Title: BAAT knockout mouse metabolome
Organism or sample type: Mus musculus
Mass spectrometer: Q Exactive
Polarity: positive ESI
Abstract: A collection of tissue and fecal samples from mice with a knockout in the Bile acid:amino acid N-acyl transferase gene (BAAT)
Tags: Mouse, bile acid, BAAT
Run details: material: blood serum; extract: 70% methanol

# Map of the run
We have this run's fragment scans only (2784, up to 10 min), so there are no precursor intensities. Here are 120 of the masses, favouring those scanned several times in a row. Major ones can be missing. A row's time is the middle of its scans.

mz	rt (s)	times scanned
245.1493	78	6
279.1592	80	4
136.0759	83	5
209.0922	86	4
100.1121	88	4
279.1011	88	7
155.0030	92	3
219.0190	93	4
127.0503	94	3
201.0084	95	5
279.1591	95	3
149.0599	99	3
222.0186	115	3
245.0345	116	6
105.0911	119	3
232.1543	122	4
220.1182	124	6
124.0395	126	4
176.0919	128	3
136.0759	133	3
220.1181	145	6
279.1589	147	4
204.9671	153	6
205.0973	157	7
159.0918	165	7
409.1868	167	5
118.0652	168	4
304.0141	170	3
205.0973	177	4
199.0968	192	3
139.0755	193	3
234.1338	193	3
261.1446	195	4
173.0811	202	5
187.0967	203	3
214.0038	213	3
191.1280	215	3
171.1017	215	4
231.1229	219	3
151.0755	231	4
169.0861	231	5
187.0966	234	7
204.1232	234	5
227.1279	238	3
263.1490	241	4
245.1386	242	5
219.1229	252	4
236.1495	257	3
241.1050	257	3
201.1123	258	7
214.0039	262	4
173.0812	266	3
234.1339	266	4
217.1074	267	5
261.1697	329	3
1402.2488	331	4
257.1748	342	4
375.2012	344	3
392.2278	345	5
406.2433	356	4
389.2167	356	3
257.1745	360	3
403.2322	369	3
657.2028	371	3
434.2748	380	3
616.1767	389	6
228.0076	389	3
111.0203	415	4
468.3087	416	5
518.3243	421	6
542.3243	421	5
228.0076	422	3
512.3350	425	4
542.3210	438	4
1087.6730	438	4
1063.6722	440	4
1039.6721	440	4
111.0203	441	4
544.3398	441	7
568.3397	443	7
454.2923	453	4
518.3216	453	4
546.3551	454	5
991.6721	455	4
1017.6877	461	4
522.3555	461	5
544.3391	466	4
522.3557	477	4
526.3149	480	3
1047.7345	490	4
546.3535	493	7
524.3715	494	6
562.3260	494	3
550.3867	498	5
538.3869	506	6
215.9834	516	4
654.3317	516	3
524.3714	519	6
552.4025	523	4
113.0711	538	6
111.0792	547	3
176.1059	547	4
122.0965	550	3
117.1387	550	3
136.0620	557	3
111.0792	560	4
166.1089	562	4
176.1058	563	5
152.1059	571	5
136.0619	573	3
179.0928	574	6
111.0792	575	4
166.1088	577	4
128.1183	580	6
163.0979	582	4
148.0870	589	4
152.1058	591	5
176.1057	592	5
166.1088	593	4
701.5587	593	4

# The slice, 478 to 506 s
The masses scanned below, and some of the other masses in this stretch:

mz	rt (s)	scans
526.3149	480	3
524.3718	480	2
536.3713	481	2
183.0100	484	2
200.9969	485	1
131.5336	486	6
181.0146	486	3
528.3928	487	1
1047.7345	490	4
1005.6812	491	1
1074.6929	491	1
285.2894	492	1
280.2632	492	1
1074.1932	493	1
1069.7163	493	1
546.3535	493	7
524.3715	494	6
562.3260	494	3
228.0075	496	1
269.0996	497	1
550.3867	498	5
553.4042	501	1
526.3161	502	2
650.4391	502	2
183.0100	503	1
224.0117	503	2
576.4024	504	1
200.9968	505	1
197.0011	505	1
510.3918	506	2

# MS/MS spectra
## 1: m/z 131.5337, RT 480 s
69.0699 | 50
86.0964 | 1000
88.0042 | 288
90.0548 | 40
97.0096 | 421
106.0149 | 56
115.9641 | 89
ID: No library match. Formula: undetermined.

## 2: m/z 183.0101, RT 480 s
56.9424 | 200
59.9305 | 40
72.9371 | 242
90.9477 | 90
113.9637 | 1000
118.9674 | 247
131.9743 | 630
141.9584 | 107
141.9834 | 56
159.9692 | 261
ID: Reads as inorganic or metal-containing ion.

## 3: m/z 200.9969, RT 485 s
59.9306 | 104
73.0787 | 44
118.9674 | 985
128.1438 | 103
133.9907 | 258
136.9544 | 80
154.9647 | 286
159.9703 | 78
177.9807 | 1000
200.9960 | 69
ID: Reads as inorganic or metal-containing ion.

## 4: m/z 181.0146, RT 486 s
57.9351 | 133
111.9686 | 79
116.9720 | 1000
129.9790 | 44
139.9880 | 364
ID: Reads as inorganic or metal-containing ion.

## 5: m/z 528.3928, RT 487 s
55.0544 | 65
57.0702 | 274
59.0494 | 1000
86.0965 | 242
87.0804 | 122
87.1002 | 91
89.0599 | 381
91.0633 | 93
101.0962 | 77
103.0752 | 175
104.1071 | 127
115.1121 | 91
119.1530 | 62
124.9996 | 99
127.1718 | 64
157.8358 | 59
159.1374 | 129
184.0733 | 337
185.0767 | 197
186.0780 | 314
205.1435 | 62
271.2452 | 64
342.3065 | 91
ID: Tentative composition C26H57NO7P+. What was isolated is the M+2 isotope of that ion.

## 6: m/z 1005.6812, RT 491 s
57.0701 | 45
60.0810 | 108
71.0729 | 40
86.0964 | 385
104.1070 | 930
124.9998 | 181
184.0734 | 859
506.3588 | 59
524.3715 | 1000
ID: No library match. Formula: undetermined. Small ions: 104.1070 C5H14NO+, 86.0964 C5H12N+, 60.0810 C3H10N+.

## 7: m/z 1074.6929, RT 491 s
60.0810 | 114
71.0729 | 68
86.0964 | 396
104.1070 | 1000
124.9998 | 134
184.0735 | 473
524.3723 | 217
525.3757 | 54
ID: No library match. Formula: undetermined. Small ions: 104.1070 C5H14NO+, 86.0964 C5H12N+, 60.0810 C3H10N+.

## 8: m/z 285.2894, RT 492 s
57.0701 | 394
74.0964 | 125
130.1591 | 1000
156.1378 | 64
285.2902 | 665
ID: [M+H]+ of C17H36N2O, probably 1,1,3,3-Tetrabutylurea, CCCCN(CCCC)C(O)=[N+](CCCC)CCCC.
Annotated peaks:
57.0701 C4H9+ (*CCCC)
74.0964 C4H12N+
130.1591 C8H20N+ (*N(CCCC)CCCC)
156.1378 C9H18NO+ (loss of C8H19N)
285.2902 precursor
Possible structures for C17H37N2O [M+H]+ (probability):
72% 1,1,3,3-Tetrabutylurea, CCCCN(CCCC)C(O)=[N+](CCCC)CCCC
28% other

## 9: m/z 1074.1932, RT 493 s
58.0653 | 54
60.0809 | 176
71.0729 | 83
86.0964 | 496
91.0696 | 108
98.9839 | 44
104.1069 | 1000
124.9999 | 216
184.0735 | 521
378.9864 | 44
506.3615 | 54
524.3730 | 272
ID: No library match. Formula: undetermined. Small ions: 104.1069 C5H14NO+, 86.0964 C5H12N+, 60.0809 C3H10N+, 58.0653 C3H8N+.

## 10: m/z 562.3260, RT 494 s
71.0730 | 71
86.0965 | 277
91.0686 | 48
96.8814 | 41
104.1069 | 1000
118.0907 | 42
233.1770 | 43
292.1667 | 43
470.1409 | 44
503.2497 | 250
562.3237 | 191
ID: Tentatively the lipid LPC 18:0 (C26H54NO7P, [M+K]+).
Annotated peaks:
86.0965 C5H12N+
104.1069 C5H14NO+
562.3237 precursor

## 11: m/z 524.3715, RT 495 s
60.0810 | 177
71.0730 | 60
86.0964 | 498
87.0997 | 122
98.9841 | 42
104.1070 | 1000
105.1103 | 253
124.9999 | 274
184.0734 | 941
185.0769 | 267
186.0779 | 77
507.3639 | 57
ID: Comes out with scan 10, and together they fit one molecule, C26H54NO7P, as [M+K]+ there and [M+H]+ here. Lipid: LPC 18:0 (C26H54NO7P, [M+H]+).
Annotated peaks:
60.0810 C3H10N+
86.0964 C5H12N+
98.9841 H4O4P+
104.1070 C5H14NO+
124.9999 C2H6O4P+
184.0734 C5H15NO4P+

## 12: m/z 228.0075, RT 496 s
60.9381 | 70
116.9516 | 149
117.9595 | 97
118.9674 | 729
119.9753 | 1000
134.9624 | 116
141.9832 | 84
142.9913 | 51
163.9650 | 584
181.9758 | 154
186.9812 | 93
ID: Reads as inorganic or metal-containing ion.

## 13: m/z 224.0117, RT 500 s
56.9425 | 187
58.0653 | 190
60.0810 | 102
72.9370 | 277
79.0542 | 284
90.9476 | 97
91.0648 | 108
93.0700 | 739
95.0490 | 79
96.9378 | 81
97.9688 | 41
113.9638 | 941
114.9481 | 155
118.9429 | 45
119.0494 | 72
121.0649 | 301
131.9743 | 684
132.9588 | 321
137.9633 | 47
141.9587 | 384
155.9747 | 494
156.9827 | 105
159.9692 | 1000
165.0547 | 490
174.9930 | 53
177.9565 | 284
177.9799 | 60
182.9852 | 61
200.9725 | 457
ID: Reads as inorganic or metal-containing ion.

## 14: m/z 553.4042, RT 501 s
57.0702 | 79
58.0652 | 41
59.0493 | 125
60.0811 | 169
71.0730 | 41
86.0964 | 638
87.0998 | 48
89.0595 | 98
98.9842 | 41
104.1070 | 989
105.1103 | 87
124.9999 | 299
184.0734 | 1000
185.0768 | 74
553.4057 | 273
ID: Likely the lipid PC O-20:0 (C28H58NO7P, [M+H]+). What was isolated is the M+1 isotope of that ion.

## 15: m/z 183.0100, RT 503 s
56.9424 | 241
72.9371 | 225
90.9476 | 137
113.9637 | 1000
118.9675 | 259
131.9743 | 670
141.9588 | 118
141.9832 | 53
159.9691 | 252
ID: Reads as inorganic or metal-containing ion.

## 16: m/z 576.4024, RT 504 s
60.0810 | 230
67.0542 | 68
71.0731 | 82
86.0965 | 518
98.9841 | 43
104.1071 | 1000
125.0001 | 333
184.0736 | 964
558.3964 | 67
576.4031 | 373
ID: Fragments are those of a lysophosphatidylcholine. Mass fits LPC 22:2, C30H58NO7P, as [M+H]+. Double-bond position and branching are not determined.
Annotated peaks:
60.0810 C3H10N+
67.0542 C5H7+
86.0965 C5H12N+
98.9841 H4O4P+
104.1071 C5H14NO+
125.0001 C2H6O4P+
184.0736 C5H15NO4P+
576.4031 precursor

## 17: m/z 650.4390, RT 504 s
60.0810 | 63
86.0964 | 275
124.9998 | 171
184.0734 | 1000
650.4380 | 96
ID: Likely the lipid PC 25:1;O (C33H65NO9P, [M]+).
Annotated peaks:
60.0810 C3H10N+
86.0964 C5H12N+
124.9998 C2H6O4P+
184.0734 C5H15NO4P+
650.4380 precursor

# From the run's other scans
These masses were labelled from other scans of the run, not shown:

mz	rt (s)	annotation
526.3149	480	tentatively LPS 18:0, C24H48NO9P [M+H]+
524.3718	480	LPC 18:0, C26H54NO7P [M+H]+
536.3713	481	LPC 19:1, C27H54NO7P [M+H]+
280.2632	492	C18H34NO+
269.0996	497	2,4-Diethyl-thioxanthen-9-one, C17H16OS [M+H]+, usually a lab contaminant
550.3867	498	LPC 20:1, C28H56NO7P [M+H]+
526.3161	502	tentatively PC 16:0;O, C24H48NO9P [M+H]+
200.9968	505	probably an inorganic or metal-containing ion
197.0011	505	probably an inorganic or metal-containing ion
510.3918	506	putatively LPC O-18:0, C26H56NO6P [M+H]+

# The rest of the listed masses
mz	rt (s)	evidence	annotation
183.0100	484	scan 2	probably an inorganic or metal-containing ion
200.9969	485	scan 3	probably an inorganic or metal-containing ion
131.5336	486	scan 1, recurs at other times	unlabelled (perhaps background, or a peak's tail)
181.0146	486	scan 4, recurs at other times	probably an inorganic or metal-containing ion (perhaps background, or a peak's tail)
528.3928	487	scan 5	perhaps an isotope peak of C26H57NO7P+
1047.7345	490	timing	probably [2M+H]+ of the molecule that gives 524.3715 (LPC 18:0)
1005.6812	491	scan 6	unlabelled
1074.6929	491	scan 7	unlabelled
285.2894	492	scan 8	likely 1,1,3,3-Tetrabutylurea, C17H36N2O [M+H]+, usually a lab contaminant
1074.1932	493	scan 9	unlabelled
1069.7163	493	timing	probably [2M+Na]+ of the molecule that gives 524.3715 (LPC 18:0)
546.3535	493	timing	probably [M+Na]+ of the molecule that gives 524.3715 (LPC 18:0)
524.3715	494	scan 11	LPC 18:0, C26H54NO7P [M+H]+
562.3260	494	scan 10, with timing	probably [M+K]+ of the molecule that gives 524.3715 (LPC 18:0)
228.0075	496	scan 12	probably an inorganic or metal-containing ion
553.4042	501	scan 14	perhaps an isotope peak of C28H59NO7P+
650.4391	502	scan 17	likely PC 25:1;O, C33H65NO9P [M]+
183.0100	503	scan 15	probably an inorganic or metal-containing ion
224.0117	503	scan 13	probably an inorganic or metal-containing ion
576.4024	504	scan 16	LPC 22:2, C30H58NO7P [M+H]+

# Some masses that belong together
- At 494 s, 5 masses probably come from one molecule, LPC 18:0 (C26H54NO7P): 524.3715 [M+H]+, 546.3535 [M+Na]+, 562.3260 [M+K]+, 1047.7345 [2M+H]+ and 1069.7163 [2M+Na]+.